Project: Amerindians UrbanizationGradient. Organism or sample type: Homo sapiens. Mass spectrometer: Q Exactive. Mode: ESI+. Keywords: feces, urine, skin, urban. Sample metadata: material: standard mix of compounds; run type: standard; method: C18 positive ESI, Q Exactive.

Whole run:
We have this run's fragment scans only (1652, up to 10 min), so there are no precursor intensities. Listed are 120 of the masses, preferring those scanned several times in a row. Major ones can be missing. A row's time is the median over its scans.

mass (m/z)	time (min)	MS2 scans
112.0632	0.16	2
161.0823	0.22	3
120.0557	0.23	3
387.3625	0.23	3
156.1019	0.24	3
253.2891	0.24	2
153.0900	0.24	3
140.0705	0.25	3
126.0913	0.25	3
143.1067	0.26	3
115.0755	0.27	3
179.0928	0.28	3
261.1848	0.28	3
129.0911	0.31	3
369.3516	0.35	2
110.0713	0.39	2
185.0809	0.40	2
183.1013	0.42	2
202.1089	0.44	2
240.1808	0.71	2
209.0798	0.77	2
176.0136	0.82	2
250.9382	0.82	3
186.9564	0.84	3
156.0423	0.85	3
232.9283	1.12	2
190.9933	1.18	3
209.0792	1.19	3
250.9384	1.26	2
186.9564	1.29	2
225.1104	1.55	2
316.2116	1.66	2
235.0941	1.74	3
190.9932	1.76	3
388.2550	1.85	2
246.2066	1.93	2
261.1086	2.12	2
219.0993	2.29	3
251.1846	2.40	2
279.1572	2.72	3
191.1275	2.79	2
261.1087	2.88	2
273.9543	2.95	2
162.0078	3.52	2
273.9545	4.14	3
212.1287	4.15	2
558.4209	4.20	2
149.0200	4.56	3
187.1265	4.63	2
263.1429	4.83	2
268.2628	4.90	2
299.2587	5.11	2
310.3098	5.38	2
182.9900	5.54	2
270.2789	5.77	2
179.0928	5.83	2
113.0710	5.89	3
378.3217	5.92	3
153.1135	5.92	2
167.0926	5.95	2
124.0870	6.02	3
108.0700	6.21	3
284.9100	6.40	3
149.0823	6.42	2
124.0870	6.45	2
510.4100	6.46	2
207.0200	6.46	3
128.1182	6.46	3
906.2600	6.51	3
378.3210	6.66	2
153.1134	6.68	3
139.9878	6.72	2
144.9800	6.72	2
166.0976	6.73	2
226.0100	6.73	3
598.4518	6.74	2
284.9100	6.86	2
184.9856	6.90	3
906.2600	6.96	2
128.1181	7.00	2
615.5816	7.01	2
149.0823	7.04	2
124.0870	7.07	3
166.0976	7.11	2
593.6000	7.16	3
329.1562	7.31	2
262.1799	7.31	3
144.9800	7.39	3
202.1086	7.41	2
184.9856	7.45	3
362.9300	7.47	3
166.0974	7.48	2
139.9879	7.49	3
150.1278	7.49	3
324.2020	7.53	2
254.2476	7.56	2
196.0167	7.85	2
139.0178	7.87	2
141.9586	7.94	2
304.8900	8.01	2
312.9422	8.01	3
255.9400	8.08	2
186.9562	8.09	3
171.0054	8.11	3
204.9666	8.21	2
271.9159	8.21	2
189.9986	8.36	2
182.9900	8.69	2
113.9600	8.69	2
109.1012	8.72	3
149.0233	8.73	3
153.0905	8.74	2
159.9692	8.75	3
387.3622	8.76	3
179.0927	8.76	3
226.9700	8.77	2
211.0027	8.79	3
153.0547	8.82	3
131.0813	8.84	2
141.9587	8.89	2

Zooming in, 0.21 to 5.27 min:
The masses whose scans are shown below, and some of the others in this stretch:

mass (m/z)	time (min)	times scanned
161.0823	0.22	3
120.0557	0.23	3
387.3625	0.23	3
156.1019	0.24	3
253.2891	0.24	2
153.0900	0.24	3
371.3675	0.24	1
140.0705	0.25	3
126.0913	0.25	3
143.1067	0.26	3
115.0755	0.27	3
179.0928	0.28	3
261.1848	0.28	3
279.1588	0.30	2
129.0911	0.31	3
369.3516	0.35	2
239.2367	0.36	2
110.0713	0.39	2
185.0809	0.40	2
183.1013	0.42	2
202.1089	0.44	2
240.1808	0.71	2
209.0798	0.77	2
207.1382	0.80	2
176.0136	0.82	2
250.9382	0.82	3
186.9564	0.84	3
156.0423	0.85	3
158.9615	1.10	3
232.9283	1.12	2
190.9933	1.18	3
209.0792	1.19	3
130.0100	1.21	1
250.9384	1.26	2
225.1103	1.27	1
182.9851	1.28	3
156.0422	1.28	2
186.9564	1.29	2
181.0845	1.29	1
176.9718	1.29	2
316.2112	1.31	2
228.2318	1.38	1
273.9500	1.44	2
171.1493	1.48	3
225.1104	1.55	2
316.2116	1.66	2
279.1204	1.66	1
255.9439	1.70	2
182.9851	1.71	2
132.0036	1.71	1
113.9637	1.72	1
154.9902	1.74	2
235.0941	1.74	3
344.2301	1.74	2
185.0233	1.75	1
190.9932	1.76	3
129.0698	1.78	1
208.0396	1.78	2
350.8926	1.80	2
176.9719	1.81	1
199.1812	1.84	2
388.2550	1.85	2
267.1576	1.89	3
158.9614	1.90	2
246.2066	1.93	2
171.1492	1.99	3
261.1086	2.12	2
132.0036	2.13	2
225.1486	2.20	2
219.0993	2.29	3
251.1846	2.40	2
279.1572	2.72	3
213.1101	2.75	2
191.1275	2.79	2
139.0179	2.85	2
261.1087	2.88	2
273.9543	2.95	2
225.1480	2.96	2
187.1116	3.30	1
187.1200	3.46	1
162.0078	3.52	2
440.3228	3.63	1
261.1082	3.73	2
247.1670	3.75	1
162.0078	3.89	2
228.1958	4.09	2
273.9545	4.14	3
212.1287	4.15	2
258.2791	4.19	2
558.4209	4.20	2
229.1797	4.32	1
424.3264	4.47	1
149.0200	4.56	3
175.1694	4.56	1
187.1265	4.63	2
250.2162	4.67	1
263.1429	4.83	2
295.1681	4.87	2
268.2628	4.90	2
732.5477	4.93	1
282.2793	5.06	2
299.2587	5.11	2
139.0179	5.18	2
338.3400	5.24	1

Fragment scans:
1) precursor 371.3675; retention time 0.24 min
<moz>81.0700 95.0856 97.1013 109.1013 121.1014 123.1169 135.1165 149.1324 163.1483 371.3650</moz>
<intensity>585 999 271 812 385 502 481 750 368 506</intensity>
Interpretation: Candidate ion formulas, none certain: C27H47+, score 0.90. Assuming C27H47+: fragments: 163.1483 C12H19+, 149.1324 C11H17+, 135.1165 C10H15+, 123.1169 C9H15+, 121.1014 C9H13+, 109.1013 C8H13+, 97.1013 C7H13+, 95.0856 C7H11+, 81.0700 C6H9+. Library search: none.

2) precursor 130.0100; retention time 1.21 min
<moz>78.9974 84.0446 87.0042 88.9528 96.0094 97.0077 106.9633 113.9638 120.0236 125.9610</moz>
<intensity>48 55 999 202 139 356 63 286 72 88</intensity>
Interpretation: Precursor loses HNCO to 87.0042. No formula scored well. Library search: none.

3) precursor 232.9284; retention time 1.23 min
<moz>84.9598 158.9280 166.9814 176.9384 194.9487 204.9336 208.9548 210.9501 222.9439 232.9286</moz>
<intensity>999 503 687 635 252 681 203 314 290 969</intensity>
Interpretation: Reads as inorganic or metal-containing ion.

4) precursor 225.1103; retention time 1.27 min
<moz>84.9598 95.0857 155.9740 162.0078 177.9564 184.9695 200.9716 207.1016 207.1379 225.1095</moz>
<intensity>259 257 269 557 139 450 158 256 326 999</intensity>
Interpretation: C10H18NaO4+; most likely C10H18O4 as [M+Na]+. No structure assigned.

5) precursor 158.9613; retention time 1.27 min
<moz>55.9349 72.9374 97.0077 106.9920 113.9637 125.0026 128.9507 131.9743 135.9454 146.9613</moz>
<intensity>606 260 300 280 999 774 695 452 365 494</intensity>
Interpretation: Reads as salt cluster ion.

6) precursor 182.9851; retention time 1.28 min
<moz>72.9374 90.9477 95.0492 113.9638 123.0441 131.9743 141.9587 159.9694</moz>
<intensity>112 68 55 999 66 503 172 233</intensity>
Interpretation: Probably not a sample metabolite as such: iron adduct ion, FeC5H7N2O2+.

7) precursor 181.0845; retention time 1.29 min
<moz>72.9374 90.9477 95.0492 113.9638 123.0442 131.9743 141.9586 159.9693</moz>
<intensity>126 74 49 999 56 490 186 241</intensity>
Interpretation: Reads as inorganic or metal-containing ion.

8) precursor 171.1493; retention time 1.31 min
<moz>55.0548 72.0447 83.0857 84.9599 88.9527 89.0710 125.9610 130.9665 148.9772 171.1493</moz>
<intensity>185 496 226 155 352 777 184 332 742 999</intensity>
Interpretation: The ion is C9H19N2O+.

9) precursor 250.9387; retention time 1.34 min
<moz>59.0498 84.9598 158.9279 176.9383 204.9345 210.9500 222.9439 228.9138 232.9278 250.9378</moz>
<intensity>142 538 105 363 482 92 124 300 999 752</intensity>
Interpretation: Reads as inorganic or metal-containing ion.

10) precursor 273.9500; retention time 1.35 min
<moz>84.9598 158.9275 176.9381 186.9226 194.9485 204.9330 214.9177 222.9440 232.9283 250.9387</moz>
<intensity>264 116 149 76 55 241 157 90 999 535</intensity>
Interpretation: Reads as inorganic or metal-containing ion.

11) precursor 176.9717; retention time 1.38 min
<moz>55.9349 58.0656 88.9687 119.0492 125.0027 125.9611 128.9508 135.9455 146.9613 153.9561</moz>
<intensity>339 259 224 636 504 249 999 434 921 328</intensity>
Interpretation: Reads as inorganic or metal-containing ion.

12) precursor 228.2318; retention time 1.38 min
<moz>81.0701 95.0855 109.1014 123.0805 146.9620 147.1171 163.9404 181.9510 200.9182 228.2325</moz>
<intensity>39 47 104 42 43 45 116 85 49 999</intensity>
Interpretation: Best ion formula, uncertain: C14H30NO+. This scan alone may not settle the call.

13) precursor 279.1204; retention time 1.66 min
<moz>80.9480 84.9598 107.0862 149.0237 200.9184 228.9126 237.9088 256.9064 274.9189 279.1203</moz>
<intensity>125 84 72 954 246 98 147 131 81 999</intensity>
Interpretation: The ion is C13H20NaO5+. Another ion of the same compound would help confirm this.
Assigned peaks: 107.0862 C8H11+; 149.0237 C8H5O3+; 279.1203 C13H20NaO5+ (precursor)

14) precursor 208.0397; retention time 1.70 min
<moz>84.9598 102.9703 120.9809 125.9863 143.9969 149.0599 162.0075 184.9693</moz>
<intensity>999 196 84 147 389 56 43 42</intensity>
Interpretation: Probably not a sample metabolite as such: calcium adduct ion, CaC7H10N3O2+.

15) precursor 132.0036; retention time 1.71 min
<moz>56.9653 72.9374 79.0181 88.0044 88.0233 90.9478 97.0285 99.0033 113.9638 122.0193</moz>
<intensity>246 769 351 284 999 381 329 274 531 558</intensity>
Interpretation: No formula scored well. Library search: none.

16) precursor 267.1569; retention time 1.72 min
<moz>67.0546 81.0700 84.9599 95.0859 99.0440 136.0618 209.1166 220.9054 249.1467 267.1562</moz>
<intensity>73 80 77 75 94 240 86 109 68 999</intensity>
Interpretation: Best ion formula, uncertain: C13H24NaO4+. Another ion of the same compound would help confirm this.

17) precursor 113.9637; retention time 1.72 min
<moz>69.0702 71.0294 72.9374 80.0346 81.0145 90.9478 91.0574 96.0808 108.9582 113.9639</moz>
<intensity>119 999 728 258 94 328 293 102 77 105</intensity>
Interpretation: Probably not a sample metabolite as such: iron adduct ion, FeC2H4NO+. This scan alone may not settle the call.

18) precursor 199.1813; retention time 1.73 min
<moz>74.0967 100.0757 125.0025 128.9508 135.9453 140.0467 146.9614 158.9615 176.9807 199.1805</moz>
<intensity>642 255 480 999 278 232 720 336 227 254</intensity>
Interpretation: Best ion formula, uncertain: C11H23N2O+. This scan alone may not settle the call. Some main peaks are unassigned, so the spectrum may be mixed.

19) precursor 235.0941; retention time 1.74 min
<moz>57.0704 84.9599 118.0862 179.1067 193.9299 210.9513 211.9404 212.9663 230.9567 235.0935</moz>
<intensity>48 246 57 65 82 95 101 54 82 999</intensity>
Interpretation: The ion is C11H16NaO4+. Another ion of the same compound would help confirm this.

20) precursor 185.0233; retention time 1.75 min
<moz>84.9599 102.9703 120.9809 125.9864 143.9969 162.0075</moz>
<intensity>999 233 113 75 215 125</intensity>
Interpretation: Probably not a sample metabolite as such: calcium adduct ion, CaC5H9N2O3+.

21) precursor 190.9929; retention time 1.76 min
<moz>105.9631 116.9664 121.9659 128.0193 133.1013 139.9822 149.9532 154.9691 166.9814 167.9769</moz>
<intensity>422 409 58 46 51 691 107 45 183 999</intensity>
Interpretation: Reads as inorganic or metal-containing ion.

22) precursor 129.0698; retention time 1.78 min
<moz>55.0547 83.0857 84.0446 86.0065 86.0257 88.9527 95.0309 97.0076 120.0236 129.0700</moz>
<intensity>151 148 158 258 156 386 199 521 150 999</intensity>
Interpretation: Best ion formula, uncertain: C10H9+. Some main peaks are unassigned, so the spectrum may be mixed.

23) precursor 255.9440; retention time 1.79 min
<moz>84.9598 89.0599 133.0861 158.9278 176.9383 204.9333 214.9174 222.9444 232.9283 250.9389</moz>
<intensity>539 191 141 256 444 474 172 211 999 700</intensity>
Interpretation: Reads as inorganic or metal-containing ion.

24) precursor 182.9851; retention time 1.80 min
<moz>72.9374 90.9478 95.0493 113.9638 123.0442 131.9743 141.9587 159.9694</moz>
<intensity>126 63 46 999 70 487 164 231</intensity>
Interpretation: Probably not a sample metabolite as such: iron adduct ion, FeC5H7N2O2+.

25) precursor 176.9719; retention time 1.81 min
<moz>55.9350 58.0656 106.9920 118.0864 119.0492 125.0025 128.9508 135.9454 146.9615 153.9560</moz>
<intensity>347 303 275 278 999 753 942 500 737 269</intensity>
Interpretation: Probably not a sample metabolite as such: iron adduct ion, FeC3H7NO4+.

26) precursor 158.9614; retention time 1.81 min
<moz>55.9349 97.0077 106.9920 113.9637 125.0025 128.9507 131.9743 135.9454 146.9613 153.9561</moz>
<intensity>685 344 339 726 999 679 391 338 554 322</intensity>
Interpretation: Reads as salt cluster ion.

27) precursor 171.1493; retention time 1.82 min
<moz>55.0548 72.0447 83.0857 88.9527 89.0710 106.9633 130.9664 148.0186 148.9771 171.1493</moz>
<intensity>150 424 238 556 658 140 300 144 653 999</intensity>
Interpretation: C9H19N2O+; most likely C9H18N2O as [M+H]+. No structure assigned.

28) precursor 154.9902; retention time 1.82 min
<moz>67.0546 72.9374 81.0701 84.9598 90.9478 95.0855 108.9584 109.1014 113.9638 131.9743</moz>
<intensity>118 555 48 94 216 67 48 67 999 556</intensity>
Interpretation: Reads as inorganic or metal-containing ion.

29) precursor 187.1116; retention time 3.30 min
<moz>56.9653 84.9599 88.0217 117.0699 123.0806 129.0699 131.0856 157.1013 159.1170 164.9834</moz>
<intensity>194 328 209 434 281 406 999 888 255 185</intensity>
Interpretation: Best ion formula, uncertain: C13H15O+.
Assigned peaks: 117.0699 C9H9+; 123.0806 C8H11O+; 129.0699 C10H9+; 131.0856 C10H11+; 157.1013 C12H13+; 159.1170 C12H15+

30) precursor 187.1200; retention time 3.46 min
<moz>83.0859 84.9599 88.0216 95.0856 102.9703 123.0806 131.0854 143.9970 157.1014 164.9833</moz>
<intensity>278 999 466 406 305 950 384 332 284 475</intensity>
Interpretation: Low-mass fragments fit 95.0856 C7H11+, 83.0859 C6H11+. No formula scored well. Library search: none.

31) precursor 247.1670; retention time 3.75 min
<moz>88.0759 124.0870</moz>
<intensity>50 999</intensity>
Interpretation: The ion is C12H19N6+.
Assigned peaks: 124.0870 C6H10N3+

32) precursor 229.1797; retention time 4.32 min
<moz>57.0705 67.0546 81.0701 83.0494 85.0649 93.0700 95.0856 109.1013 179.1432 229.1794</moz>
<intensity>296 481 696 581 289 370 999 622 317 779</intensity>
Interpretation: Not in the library, but it fragments like FA 18:2;O offset by -68.0626 = -C5H8. So [M+H]+ of C13H24O3. The link is tentative.
Assigned peaks: 57.0705 C4H9+; 67.0546 C5H7+; 81.0701 C6H9+; 83.0494 C5H7O+; 85.0649 C5H9O+; 93.0700 C7H9+; 95.0856 C7H11+; 109.1013 C8H13+; 229.1794 C13H25O3+ (precursor)

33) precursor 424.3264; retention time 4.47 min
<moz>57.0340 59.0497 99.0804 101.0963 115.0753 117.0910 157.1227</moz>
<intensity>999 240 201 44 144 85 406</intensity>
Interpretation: C21H46NO7+; most likely C21H42O7 as [M+NH4]+. No structure assigned. Likely class: Organooxygen compounds.
Assigned peaks: 57.0340 C3H5O+; 59.0497 C3H7O+; 99.0804 C6H11O+; 101.0963 C6H13O+; 115.0753 C6H11O2+; 117.0910 C6H13O2+; 157.1227 C9H17O2+
Chance of each structure for C21H42O7 [M+NH4]+: C=CCOCC(C)OCC(C)OCC(C)OCC(C)OCC(C)OCC(C)O, p=0.48; C=CCOC(C)COC(C)COC(C)COC(C)COC(C)COC(C)CO (in silico), p=0.04; none of these, p=0.48

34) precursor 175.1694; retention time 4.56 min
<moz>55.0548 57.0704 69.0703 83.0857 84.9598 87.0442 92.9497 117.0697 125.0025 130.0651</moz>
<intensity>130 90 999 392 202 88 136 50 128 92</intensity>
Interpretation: C10H23O2+; most likely C10H22O2 as [M+H]+. No structure assigned.
Assigned peaks: 55.0548 C4H7+; 57.0704 C4H9+; 69.0703 C5H9+; 83.0857 C6H11+

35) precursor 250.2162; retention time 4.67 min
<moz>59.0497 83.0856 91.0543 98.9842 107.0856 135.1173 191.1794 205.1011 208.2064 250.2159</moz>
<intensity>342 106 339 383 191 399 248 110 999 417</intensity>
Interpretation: The ion is C16H28NO+.
Assigned peaks: 59.0497 C3H7O+; 83.0856 C6H11+; 91.0543 C7H7+; 107.0856 C8H11+; 135.1173 C10H15+; 191.1794 C14H23+; 208.2064 C14H26N+; 250.2159 C16H28NO+ (precursor)

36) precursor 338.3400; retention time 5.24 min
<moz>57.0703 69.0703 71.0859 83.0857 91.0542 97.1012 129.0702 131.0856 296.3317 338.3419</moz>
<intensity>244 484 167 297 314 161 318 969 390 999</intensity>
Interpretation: Low-mass fragments fit 131.0856 C10H11+, 129.0702 C10H9+, 97.1012 C7H13+, 91.0542 C7H7+, 83.0857 C6H11+, 71.0859 C5H11+, 69.0703 C5H9+, 57.0703 C4H9+. Possible markers: 91.0542 (benzyl or tropylium). No formula scored well. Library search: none.

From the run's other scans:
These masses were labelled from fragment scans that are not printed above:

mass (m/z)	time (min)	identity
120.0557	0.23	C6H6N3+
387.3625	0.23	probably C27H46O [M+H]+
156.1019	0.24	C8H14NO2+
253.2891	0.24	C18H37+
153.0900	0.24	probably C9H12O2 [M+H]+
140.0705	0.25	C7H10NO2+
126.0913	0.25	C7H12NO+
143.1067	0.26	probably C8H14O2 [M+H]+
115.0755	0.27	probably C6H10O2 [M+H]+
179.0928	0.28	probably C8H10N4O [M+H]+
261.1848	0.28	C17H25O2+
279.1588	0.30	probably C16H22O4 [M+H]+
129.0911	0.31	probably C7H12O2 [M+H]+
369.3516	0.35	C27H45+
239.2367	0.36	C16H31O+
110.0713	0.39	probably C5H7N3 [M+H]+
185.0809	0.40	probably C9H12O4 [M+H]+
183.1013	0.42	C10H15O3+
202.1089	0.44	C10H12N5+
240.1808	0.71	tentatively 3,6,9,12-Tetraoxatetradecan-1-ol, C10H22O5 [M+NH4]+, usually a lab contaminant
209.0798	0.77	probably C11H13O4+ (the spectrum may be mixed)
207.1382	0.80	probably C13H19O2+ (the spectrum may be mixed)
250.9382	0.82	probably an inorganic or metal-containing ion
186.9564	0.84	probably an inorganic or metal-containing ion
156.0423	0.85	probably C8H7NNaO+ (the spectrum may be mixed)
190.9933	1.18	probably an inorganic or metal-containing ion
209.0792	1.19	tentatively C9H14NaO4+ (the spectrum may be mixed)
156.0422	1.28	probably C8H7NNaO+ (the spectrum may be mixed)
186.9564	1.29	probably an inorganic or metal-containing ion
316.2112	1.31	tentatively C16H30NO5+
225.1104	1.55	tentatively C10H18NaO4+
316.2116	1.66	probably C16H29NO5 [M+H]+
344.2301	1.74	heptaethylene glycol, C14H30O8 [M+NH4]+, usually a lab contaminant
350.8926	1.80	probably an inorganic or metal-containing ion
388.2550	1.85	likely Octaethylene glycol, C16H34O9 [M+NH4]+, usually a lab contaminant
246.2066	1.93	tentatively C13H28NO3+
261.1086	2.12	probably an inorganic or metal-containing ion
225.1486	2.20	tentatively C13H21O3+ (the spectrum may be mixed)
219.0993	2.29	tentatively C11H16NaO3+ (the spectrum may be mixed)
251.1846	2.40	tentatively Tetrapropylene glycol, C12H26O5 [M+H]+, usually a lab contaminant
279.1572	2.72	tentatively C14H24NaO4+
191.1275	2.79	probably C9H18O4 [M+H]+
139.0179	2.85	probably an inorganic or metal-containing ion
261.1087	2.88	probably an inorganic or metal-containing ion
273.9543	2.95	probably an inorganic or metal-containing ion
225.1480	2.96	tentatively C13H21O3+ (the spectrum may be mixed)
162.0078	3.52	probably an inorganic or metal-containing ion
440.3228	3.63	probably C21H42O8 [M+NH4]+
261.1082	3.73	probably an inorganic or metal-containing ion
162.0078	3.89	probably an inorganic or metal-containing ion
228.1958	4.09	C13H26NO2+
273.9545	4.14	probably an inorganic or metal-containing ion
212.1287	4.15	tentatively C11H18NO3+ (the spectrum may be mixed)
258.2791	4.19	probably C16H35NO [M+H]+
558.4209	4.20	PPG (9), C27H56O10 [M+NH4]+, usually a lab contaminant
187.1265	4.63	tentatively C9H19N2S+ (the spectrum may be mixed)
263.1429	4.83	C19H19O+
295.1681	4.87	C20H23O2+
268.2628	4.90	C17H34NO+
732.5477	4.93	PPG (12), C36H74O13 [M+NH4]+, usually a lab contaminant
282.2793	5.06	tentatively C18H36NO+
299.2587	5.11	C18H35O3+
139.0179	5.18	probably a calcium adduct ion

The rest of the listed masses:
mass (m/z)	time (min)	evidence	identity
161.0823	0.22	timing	probably [M+H-H2O]+ of the molecule that gives 179.0928 (C8H10N4O)
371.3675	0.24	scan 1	no label
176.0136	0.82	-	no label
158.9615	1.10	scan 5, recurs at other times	probably a salt cluster ion (perhaps background, or a peak's tail)
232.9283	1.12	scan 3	probably an inorganic or metal-containing ion
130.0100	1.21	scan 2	no label
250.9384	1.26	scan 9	probably an inorganic or metal-containing ion
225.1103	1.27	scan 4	probably C10H18O4 [M+Na]+
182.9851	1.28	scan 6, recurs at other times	probably an iron adduct ion (perhaps background, or a peak's tail)
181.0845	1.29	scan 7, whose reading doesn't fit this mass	no label
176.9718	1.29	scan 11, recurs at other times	probably an inorganic or metal-containing ion (perhaps background, or a peak's tail)
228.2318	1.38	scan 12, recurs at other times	tentatively C14H30NO+ (perhaps background, or a peak's tail)
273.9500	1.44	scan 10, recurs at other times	probably an inorganic or metal-containing ion (perhaps background, or a peak's tail)
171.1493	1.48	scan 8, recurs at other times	probably C9H19N2O+ (perhaps background, or a peak's tail)
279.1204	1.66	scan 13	probably C13H20NaO5+
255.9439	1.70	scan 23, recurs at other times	probably an inorganic or metal-containing ion (perhaps background, or a peak's tail)
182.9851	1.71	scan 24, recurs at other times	probably an iron adduct ion (perhaps background, or a peak's tail)
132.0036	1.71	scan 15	no label
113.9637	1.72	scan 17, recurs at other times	probably an iron adduct ion (perhaps background, or a peak's tail)
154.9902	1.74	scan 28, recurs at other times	probably an inorganic or metal-containing ion (perhaps background, or a peak's tail)
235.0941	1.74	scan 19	probably C11H16NaO4+
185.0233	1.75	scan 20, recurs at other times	probably a calcium adduct ion (perhaps background, or a peak's tail)
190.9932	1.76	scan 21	probably an inorganic or metal-containing ion
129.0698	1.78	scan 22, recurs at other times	tentatively C10H9+ (the spectrum may be mixed) (perhaps background, or a peak's tail)
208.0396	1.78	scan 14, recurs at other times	probably a calcium adduct ion (perhaps background, or a peak's tail)
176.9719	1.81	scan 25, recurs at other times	probably an iron adduct ion (perhaps background, or a peak's tail)
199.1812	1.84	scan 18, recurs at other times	tentatively C11H23N2O+ (the spectrum may be mixed) (perhaps background, or a peak's tail)
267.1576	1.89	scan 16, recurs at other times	tentatively C13H24NaO4+ (perhaps background, or a peak's tail)
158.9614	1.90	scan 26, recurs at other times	probably a salt cluster ion (perhaps background, or a peak's tail)
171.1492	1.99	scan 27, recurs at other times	probably C9H18N2O [M+H]+ (perhaps background, or a peak's tail)
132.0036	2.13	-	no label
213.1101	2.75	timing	probably [M+Na]+ of the molecule that gives 191.1275 (C9H18O4)
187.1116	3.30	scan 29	tentatively C13H15O+
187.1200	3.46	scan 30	no label
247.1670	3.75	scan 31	C12H19N6+
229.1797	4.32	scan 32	probably C13H24O3 [M+H]+
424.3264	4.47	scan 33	probably C21H42O7 [M+NH4]+
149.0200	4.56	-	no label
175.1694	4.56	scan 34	probably C10H22O2 [M+H]+
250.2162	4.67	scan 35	C16H28NO+
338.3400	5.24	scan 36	no label

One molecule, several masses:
- At 0.28 min, 2 masses probably come from one molecule, C8H10N4O: 179.0928 [M+H]+ and 161.0823 [M+H-H2O]+.
- At 2.79 min, 2 masses probably come from one molecule, C9H18O4: 191.1275 [M+H]+ and 213.1101 [M+Na]+.